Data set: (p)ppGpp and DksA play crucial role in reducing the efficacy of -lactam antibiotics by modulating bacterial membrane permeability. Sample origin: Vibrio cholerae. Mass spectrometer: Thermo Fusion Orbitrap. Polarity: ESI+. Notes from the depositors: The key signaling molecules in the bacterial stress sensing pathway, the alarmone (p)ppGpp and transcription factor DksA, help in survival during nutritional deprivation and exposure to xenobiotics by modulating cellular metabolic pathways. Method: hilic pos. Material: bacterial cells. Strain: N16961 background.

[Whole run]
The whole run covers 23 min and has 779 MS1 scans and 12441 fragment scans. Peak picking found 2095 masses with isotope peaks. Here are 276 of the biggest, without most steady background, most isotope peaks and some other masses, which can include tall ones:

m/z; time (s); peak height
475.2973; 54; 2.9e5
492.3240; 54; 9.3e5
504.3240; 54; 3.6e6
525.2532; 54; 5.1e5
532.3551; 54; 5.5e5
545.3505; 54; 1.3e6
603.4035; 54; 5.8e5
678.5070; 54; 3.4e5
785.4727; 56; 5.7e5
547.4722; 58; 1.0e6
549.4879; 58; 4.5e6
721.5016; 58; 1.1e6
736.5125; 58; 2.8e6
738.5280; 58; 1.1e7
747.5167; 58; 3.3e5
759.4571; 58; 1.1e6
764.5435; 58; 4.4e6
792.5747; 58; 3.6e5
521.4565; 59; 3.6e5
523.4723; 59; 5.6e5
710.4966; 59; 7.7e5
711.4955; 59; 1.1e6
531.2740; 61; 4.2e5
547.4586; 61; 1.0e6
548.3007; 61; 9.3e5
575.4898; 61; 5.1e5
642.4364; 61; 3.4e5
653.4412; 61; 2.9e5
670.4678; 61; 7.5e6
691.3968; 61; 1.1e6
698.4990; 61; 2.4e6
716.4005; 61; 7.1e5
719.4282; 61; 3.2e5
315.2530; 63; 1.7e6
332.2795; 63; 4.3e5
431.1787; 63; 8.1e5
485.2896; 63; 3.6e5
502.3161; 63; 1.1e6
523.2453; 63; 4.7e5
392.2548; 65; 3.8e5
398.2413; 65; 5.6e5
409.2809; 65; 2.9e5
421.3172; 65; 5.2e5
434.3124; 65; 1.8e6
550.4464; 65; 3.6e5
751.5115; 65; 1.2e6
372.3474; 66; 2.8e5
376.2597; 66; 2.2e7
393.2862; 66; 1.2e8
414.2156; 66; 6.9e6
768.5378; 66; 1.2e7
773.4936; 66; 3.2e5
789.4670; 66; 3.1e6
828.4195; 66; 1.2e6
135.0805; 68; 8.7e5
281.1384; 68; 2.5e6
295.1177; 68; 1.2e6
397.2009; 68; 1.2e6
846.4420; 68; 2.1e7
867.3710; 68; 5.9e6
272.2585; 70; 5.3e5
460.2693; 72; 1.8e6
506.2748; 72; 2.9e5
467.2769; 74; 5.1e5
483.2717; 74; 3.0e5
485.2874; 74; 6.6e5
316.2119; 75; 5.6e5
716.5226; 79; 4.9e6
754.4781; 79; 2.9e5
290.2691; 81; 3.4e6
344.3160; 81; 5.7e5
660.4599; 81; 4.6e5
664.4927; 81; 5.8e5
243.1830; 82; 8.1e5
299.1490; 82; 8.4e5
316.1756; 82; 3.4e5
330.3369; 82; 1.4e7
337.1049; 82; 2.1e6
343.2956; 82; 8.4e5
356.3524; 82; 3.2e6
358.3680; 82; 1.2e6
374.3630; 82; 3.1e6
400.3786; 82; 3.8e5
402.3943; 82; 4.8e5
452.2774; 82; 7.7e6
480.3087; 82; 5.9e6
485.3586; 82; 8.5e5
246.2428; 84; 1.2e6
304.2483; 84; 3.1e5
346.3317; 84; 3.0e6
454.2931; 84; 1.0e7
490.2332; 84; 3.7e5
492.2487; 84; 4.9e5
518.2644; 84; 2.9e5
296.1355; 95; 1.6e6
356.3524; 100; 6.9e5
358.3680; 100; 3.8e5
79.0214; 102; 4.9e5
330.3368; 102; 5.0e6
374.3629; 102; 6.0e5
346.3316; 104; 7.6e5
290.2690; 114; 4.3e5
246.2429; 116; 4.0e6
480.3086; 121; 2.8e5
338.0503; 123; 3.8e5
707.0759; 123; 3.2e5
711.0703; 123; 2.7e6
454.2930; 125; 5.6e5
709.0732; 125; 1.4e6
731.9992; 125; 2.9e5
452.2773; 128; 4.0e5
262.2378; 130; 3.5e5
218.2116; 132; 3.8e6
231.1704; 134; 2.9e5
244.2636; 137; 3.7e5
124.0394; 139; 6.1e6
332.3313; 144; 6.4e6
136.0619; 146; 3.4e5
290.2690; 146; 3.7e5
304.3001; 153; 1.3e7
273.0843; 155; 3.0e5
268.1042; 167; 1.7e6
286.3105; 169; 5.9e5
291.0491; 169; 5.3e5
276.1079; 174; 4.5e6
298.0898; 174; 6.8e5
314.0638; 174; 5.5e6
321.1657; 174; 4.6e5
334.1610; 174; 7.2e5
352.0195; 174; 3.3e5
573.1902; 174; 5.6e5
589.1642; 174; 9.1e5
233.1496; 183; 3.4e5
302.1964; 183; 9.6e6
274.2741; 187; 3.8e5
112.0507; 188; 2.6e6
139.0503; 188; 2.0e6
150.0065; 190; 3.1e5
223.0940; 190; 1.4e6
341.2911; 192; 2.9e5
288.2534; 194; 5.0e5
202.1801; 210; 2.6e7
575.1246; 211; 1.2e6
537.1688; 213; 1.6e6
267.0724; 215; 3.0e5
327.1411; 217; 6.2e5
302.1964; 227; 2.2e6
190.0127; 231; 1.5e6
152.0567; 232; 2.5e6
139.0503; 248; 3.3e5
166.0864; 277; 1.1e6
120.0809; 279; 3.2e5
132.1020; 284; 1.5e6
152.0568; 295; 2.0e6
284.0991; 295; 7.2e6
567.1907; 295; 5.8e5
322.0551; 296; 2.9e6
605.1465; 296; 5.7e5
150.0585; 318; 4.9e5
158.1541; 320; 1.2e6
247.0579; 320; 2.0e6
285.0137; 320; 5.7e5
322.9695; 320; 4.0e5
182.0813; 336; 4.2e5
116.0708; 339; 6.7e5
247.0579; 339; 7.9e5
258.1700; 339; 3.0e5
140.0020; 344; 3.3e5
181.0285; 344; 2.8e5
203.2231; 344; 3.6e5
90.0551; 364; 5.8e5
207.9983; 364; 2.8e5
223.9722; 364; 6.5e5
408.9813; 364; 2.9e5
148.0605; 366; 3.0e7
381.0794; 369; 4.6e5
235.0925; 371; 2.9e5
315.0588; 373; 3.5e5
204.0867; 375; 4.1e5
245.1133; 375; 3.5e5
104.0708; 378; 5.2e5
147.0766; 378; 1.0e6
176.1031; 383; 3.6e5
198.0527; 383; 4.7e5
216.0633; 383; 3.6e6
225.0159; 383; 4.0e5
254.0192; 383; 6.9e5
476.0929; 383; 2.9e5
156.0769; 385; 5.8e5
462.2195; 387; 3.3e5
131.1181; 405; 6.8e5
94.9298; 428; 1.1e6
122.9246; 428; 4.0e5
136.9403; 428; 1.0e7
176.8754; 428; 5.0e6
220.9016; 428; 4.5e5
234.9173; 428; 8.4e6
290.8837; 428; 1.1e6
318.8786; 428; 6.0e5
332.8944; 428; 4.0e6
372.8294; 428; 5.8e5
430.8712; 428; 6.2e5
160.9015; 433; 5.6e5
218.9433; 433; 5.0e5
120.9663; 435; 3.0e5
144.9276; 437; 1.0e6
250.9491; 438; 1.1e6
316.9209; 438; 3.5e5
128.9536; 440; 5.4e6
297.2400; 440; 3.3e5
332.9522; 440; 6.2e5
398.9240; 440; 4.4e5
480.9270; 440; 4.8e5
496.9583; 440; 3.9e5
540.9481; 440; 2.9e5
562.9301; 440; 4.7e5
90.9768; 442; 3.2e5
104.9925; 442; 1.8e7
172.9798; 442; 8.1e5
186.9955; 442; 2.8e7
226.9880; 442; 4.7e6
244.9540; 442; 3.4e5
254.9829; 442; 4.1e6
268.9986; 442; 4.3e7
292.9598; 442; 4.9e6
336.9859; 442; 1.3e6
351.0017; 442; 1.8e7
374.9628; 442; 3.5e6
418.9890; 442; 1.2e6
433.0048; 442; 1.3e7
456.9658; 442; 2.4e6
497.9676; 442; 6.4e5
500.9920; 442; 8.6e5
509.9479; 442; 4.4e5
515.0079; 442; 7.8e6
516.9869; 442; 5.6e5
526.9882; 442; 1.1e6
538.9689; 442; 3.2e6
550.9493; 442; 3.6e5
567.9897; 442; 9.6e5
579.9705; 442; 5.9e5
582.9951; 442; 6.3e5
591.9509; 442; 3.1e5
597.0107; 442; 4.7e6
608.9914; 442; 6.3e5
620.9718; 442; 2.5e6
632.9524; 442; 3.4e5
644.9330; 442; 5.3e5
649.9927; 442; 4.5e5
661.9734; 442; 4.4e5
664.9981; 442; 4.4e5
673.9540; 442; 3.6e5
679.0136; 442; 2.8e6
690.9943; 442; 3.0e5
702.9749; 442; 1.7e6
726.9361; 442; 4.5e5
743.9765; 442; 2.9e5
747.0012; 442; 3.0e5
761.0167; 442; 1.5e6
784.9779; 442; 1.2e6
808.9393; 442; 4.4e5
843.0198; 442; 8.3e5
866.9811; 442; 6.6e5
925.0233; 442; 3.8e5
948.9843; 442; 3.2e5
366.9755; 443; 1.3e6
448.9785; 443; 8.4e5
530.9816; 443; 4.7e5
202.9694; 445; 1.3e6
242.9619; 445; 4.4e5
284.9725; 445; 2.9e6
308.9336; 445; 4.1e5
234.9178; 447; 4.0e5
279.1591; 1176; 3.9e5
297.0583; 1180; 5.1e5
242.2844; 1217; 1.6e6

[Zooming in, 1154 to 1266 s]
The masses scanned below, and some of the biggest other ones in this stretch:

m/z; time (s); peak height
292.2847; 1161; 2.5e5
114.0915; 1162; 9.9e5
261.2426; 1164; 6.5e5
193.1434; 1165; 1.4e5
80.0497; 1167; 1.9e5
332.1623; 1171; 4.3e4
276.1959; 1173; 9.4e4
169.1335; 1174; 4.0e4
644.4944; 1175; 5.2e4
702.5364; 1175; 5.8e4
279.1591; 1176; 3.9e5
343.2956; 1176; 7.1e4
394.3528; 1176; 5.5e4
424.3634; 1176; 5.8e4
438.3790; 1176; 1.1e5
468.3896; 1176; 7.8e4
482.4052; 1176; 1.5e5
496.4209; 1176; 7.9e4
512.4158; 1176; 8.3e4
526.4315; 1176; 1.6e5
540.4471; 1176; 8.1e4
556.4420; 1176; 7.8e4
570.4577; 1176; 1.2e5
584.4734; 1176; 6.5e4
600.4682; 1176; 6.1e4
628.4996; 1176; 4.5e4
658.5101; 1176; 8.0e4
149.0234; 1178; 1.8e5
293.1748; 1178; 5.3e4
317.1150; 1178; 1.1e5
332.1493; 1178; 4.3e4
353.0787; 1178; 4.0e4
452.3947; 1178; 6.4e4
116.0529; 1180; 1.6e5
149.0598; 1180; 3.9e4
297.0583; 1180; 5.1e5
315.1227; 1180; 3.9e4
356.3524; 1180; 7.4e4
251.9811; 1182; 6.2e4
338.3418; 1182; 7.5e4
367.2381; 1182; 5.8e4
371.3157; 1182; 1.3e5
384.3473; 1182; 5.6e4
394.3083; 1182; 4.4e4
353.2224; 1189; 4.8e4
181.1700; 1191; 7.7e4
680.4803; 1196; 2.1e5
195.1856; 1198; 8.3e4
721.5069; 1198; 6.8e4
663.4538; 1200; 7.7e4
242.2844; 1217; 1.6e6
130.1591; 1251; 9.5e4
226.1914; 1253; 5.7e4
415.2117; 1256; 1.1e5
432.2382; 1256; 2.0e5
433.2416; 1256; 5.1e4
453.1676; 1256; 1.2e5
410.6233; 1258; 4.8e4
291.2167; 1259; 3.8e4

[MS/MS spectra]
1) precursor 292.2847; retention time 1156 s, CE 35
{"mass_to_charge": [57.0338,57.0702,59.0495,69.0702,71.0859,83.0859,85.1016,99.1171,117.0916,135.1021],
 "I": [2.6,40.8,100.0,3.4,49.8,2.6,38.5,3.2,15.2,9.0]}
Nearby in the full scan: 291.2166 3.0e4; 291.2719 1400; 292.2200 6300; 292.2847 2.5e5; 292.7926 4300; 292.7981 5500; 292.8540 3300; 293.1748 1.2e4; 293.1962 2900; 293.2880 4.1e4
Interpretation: Ion C16H38NO3+, likely [M+NH4]+ of C16H34O3; structure open.
Peaks: 57.0702 = C4H9+; 59.0495 = C3H7O+; 71.0859 = C5H11+; 85.1016 = C6H13+; 117.0916 = C6H13O2+; 135.1021 = C6H15O3+ (loss of C10H23N)

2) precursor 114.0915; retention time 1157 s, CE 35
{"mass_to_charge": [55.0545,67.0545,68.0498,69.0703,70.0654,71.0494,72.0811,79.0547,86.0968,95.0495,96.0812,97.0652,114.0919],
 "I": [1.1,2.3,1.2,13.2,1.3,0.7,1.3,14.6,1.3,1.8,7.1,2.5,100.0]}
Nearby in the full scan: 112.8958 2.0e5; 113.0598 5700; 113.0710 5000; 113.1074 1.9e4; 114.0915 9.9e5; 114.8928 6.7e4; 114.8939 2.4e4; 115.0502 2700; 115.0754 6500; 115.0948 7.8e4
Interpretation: Ion formula C6H12NO+; adduct and structure open.
Peaks: 55.0545 = C4H7+ (loss of C2H5NO); 67.0545 = C5H7+ (loss of CH5NO); 68.0498 = C4H6N+ (loss of C2H6O); 69.0703 = C5H9+ (loss of CH3NO); 70.0654 = C4H8N+ (loss of C2H4O); 71.0494 = C4H7O+ (loss of C2H5N); 72.0811 = C4H10N+ (loss of C2H2O); 79.0547 = C6H7+ (loss of H2O + NH3); 86.0968 = C5H12N+ (loss of CO); 96.0812 = C6H10N+ (loss of H2O); 97.0652 = C6H9O+ (loss of NH3); 114.0919 = precursor

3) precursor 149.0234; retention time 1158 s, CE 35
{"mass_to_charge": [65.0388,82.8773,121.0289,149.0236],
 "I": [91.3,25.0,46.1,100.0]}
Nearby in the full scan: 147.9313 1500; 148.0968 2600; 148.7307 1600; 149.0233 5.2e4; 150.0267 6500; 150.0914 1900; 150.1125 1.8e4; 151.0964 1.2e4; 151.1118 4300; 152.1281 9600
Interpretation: Ion formula C8H5O3+; adduct and structure open.
Peaks: 65.0388 = C5H5+ (loss of C3O3); 121.0289 = C7H5O2+ (loss of CO); 149.0236 = precursor

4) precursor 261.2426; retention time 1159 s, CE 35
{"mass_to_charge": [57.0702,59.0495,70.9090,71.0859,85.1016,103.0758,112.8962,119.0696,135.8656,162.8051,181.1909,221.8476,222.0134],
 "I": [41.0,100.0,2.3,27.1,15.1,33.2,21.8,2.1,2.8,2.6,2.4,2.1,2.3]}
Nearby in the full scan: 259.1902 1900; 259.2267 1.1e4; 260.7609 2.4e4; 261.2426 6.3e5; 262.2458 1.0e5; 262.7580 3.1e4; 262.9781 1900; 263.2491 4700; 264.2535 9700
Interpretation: Ion C15H33O3+, likely [M+H]+ of C15H32O3; structure open. Class: Organooxygen compounds.
Chance of each structure for C15H32O3 [M+H]+: 1-[2-(2-methoxyethoxy)ethoxy]decane, CCCCCCCCCCOCCOCCOC, p=0.45; other, p=0.55
Peaks: 57.0702 = C4H9+; 59.0495 = C3H7O+; 71.0859 = C5H11+ (loss of C10H22O3); 85.1016 = C6H13+ (loss of C9H20O3); 103.0758 = C5H11O2+ (loss of C10H22O)

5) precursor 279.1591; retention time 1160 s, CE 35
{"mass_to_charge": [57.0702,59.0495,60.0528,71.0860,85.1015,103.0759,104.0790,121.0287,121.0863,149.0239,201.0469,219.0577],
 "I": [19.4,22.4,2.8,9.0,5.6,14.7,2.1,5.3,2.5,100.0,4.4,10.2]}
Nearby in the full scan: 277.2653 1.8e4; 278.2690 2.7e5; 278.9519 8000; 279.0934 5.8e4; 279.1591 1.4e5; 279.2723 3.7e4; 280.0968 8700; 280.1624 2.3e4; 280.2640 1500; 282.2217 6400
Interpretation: Ion formula C16H23O4+; adduct and structure open. Class: Benzene and substituted derivatives.
Peaks: 57.0702 = C4H9+; 59.0495 = C3H7O+; 71.0860 = C5H11+; 85.1015 = C6H13+ (loss of C10H10O4); 103.0759 = C5H11O2+ (loss of C11H12O2); 121.0287 = C7H5O2+ (loss of C9H18O2); 149.0239 = C8H5O3+ (loss of C8H18O)

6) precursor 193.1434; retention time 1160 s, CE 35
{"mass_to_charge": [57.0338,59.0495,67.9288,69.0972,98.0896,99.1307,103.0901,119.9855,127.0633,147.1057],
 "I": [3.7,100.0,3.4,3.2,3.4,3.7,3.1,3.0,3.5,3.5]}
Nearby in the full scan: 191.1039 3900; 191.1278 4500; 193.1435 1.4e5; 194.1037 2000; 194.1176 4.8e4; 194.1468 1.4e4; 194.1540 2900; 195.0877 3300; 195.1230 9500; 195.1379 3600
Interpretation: Ion formula C9H21O4+; adduct and structure open.
Chance of each structure for C9H20O4 [M+H]+: 2-[2-(2-hydroxypropoxy)propoxy]propan-1-ol, CC(O)COC(C)COC(C)CO, p=0.20; 3-[3-(3-hydroxypropoxy)propoxy]propan-1-ol, OCCCOCCCOCCCO, p=0.11; CC(CO)OCCCOCCCO (in silico), p=0.04; other, p=0.65
Peaks: 59.0495 = C3H7O+ (loss of C6H14O3)

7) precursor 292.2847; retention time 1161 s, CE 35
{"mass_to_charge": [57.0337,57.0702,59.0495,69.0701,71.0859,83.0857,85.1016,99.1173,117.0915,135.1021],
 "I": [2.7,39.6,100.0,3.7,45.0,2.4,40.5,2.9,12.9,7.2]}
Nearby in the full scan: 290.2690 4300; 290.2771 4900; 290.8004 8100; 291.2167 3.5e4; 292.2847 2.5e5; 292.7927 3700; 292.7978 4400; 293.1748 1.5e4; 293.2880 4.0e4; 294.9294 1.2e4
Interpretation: Ion C16H38NO3+, likely [M+NH4]+ of C16H34O3; structure open.
Peaks: 57.0702 = C4H9+; 59.0495 = C3H7O+; 71.0859 = C5H11+; 85.1016 = C6H13+; 117.0915 = C6H13O2+; 135.1021 = C6H15O3+ (loss of C10H23N)

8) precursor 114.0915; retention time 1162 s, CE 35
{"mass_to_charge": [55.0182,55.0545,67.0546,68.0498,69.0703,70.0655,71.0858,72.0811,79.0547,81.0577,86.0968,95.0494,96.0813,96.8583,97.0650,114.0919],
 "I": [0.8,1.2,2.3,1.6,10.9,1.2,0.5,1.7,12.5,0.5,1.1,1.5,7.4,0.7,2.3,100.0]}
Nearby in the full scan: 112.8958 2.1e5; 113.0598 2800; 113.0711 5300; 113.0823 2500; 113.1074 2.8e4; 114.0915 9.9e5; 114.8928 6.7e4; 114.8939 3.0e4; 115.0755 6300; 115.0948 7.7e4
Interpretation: Ion formula C6H12NO+; adduct and structure open.
Peaks: 55.0182 = C3H3O+ (loss of C3H9N); 55.0545 = C4H7+ (loss of C2H5NO); 67.0546 = C5H7+ (loss of CH5NO); 68.0498 = C4H6N+ (loss of C2H6O); 69.0703 = C5H9+ (loss of CH3NO); 70.0655 = C4H8N+ (loss of C2H4O); 71.0858 = C5H11+ (loss of HNCO); 72.0811 = C4H10N+ (loss of C2H2O); 79.0547 = C6H7+ (loss of H2O + NH3); 86.0968 = C5H12N+ (loss of CO); 96.0813 = C6H10N+ (loss of H2O); 97.0650 = C6H9O+ (loss of NH3); 114.0919 = precursor

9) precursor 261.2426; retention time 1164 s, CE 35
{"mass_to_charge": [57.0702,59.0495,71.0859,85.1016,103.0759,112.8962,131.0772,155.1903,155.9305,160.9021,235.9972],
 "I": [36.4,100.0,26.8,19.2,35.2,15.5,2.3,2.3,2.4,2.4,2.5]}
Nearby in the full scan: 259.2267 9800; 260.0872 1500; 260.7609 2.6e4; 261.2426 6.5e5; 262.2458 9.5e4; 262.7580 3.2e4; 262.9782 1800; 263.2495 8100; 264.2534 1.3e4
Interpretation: Ion C15H33O3+, likely [M+H]+ of C15H32O3; structure open. Class: Organooxygen compounds.
Chance of each structure for C15H32O3 [M+H]+: 1-[2-(2-methoxyethoxy)ethoxy]decane, CCCCCCCCCCOCCOCCOC, p=0.45; other, p=0.55
Peaks: 57.0702 = C4H9+; 59.0495 = C3H7O+; 71.0859 = C5H11+ (loss of C10H22O3); 85.1016 = C6H13+ (loss of C9H20O3); 103.0759 = C5H11O2+ (loss of C10H22O)

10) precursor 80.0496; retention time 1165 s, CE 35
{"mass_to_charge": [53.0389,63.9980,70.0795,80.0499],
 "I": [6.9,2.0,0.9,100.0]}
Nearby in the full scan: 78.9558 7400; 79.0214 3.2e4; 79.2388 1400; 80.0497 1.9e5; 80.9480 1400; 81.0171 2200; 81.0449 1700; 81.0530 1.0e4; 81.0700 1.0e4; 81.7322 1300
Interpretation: Ion formula C5H6N+; adduct and structure open.
Peaks: 53.0389 = C4H5+ (loss of HCN); 80.0499 = precursor

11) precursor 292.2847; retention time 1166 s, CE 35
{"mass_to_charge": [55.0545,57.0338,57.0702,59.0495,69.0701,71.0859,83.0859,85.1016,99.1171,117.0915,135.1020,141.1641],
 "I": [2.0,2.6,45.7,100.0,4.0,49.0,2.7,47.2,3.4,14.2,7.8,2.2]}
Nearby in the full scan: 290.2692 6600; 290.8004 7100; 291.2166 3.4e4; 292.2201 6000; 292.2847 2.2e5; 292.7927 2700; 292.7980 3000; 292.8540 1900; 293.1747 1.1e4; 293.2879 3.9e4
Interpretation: Ion C16H38NO3+, likely [M+NH4]+ of C16H34O3; structure open.
Peaks: 57.0702 = C4H9+; 59.0495 = C3H7O+; 71.0859 = C5H11+; 85.1016 = C6H13+; 117.0915 = C6H13O2+; 135.1020 = C6H15O3+ (loss of C10H23N)

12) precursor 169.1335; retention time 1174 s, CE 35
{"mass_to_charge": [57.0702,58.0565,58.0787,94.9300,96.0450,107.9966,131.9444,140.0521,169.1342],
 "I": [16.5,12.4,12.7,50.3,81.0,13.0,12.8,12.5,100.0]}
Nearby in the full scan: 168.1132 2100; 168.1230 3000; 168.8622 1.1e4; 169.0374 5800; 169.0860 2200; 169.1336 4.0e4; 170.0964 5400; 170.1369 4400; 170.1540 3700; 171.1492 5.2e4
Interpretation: Ion formula C9H17N2O+; adduct and structure open.
Peaks: 57.0702 = C4H9+ (loss of C5H8N2O); 96.0450 = C5H6NO+ (loss of C4H11N); 169.1342 = precursor

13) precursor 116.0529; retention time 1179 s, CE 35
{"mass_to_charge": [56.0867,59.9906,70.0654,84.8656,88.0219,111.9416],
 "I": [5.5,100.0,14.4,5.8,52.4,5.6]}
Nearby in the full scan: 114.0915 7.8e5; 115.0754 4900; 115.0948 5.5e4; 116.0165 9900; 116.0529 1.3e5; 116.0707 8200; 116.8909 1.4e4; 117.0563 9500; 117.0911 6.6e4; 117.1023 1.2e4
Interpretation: Ion formula C5H10NS+; adduct and structure open.
Peaks: 59.9906 = CH2NS+ (loss of C4H8); 70.0654 = C4H8N+ (loss of CH2S); 88.0219 = C3H6NS+ (loss of C2H4)

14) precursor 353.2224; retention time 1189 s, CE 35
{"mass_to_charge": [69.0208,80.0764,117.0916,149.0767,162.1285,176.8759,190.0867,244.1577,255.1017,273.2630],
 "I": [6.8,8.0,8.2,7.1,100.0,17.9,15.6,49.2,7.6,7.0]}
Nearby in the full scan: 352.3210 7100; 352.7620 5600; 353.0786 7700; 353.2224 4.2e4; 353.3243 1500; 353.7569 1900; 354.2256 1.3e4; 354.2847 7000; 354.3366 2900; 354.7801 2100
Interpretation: Ion formula C22H29N2O2+; adduct and structure open. Class: Oxazinanes.
Peaks: 117.0916 = C6H13O2+; 162.1285 = C11H16N+ (loss of C11H13NO2); 190.0867 = C11H12NO2+ (loss of C11H17N); 244.1577 = C15H20N2O+•

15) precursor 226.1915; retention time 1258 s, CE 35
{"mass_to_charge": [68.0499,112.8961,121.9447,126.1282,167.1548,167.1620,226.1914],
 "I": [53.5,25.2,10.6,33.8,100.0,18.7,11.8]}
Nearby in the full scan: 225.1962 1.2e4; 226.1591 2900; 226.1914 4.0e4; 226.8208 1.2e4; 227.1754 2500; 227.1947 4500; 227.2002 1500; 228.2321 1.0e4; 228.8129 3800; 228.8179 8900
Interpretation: Ranked ion formulas (unconfirmed): C12H24N3O+ 0.69. The first would be C12H23N3O as [M+H]+. Under C12H24N3O+: fragments: 167.1548 C10H19N2+, 126.1282 C8H16N+, 68.0499 C4H6N+.

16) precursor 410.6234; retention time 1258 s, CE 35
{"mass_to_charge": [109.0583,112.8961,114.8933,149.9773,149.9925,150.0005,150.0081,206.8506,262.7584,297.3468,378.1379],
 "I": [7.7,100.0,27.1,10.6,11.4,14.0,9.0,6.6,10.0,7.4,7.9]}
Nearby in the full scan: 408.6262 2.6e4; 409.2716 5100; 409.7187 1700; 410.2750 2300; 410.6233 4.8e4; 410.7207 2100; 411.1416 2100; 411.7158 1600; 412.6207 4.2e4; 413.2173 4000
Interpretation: Likely inorganic or metal-containing ion. A better scan would help confirm this.

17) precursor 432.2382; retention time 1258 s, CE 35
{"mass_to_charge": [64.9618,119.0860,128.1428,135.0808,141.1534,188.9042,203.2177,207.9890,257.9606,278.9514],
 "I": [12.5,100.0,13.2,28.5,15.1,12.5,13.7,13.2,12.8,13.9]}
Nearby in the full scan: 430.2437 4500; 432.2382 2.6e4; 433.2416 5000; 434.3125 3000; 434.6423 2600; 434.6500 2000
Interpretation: Ion formula probably C24H34NO6+.
Peaks: 119.0860 = C9H11+; 135.0808 = C9H11O+

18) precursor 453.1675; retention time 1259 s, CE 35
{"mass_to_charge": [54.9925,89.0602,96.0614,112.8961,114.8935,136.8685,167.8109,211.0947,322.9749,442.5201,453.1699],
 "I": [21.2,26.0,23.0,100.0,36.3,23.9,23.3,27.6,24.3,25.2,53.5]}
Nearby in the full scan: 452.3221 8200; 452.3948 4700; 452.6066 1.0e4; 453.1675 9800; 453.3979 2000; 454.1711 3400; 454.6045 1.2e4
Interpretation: Ion formula probably C24H30KO6+. This ion alone may not settle the call. Some main peaks are unassigned, so the spectrum may be mixed. The spectrum may be mixed.

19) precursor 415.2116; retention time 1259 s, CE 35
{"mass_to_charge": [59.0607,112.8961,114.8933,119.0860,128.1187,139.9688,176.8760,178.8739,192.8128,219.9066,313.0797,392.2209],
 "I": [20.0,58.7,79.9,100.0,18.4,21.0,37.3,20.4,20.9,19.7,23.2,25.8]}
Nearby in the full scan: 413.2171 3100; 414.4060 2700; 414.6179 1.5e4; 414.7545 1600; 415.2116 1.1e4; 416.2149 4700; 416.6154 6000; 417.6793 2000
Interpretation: Ion formula probably C24H31O6+. This ion alone may not settle the call. Some main peaks are unassigned, so the spectrum may be mixed. The spectrum may be mixed.

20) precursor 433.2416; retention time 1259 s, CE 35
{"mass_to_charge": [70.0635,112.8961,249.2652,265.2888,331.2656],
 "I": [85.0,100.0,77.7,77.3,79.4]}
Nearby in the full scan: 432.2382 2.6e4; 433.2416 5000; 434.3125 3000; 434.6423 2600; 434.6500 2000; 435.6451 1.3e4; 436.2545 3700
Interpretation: Ion formula probably C24H34NO6+. The selected precursor is its M+1 isotope peak.

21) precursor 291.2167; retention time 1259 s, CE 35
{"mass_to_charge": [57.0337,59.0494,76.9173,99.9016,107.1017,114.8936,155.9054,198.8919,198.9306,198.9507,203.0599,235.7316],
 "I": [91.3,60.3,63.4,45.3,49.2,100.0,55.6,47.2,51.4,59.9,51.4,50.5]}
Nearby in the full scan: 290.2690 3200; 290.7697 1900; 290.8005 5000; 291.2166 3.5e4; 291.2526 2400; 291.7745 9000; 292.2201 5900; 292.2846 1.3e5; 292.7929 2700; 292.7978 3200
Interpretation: Ion formula probably C15H31O5+. A better scan would help confirm this. Some main peaks are unassigned, so the spectrum may be mixed.

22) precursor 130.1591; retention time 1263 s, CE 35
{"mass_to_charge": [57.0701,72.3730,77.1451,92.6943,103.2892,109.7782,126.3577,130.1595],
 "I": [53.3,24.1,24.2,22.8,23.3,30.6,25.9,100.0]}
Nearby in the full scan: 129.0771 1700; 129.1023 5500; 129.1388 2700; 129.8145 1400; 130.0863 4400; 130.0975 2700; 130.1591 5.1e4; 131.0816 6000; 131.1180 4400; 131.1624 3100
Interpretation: Ion formula C8H20N+; adduct and structure open. A better scan would help confirm this.

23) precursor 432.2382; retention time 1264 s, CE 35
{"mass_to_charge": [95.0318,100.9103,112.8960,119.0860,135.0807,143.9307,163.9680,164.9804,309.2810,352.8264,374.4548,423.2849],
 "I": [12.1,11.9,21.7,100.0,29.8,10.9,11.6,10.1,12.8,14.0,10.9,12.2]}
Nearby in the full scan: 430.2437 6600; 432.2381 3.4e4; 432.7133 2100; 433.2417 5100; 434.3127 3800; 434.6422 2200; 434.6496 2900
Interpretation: Ion formula probably C24H34NO6+. A better scan would help confirm this.
Peaks: 119.0860 = C9H11+; 135.0807 = C9H11O+

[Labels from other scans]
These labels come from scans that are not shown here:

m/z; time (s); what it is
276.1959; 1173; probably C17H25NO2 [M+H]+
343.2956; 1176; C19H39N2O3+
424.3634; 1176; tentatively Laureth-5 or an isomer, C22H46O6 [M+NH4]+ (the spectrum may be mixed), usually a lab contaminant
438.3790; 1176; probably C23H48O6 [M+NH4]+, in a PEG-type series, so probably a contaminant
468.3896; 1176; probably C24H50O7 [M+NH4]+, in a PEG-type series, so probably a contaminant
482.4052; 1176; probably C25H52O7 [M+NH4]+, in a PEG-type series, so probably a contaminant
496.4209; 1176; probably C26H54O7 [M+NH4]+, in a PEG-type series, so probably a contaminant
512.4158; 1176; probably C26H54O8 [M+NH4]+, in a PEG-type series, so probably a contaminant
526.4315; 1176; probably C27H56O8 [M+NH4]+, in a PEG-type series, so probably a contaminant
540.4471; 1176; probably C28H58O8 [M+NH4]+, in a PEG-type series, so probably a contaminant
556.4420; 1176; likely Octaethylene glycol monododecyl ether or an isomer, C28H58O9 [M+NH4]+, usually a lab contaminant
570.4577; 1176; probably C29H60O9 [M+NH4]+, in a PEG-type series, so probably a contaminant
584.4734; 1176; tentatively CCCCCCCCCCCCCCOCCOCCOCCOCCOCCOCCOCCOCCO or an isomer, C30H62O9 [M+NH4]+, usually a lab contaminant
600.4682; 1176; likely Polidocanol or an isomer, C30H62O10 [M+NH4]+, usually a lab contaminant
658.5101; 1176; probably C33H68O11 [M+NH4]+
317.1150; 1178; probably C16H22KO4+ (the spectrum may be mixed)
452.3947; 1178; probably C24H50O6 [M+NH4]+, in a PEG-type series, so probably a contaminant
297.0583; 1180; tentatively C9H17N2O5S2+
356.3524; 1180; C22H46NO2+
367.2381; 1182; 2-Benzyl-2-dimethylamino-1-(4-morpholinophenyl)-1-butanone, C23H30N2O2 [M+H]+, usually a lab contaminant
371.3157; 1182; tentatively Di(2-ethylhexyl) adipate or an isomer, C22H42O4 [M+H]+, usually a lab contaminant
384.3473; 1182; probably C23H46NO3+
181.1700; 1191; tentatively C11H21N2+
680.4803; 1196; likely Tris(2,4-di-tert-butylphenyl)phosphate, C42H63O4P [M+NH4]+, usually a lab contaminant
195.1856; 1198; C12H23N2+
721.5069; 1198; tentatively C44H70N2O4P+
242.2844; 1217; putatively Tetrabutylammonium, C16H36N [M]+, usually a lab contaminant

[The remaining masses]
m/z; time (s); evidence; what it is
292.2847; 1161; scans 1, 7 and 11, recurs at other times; probably C16H34O3 [M+NH4]+ (perhaps background, or a peak's tail)
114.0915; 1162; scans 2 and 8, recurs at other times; C6H12NO+ (perhaps background, or a peak's tail)
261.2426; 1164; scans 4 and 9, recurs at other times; probably C15H32O3 [M+H]+ (perhaps background, or a peak's tail)
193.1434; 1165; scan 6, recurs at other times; C9H21O4+ (perhaps background, or a peak's tail)
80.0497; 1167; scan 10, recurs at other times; C5H6N+ (perhaps background, or a peak's tail)
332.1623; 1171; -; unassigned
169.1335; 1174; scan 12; C9H17N2O+
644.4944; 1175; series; likely a PEG-type polymer or detergent, in a series with steps of C2H4O
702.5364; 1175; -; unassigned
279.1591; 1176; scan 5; C16H23O4+
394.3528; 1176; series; likely a PEG-type polymer or detergent, in a series with steps of C2H4O
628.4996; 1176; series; likely a PEG-type polymer or detergent, in a series with steps of C2H4O
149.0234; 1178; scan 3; C8H5O3+
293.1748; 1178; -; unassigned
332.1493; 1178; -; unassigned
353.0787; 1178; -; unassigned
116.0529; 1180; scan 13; C5H10NS+
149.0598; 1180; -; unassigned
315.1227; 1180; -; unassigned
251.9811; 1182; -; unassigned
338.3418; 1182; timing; probably [M+H-H2O]+ of the molecule that gives 356.3524 (C22H45NO2)
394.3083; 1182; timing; probably [M+K]+ of the molecule that gives 356.3524 (C22H45NO2)
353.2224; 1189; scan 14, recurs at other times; C22H29N2O2+ (perhaps background, or a peak's tail)
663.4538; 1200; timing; probably [M+H]+ of the molecule that gives 680.4803 (likely Tris(2,4-di-tert-butylphenyl)phosphate), usually a lab contaminant
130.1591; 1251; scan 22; probably C8H20N+
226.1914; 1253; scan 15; unassigned
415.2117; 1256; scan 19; tentatively C24H31O6+ (the spectrum may be mixed)
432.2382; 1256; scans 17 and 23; tentatively C24H34NO6+
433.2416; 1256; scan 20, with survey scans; probably an isotope peak of 432.2382
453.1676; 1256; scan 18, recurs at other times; tentatively C24H30KO6+ (the spectrum may be mixed) (perhaps background, or a peak's tail)
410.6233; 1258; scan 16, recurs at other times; probably an inorganic or metal-containing ion (perhaps background, or a peak's tail)
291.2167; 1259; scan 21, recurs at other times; tentatively C15H31O5+ (the spectrum may be mixed) (perhaps background, or a peak's tail)

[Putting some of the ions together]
- At 1180 s, 3 masses probably come from one molecule, C22H45NO2: 356.3524 [M+H]+, 394.3083 [M+K]+ and 338.3418 [M+H-H2O]+.
- At 1196 s, 2 masses probably come from one molecule, likely Tris(2,4-di-tert-butylphenyl)phosphate (C42H63O4P), usually a lab contaminant: 680.4803 [M+NH4]+ and 663.4538 [M+H]+.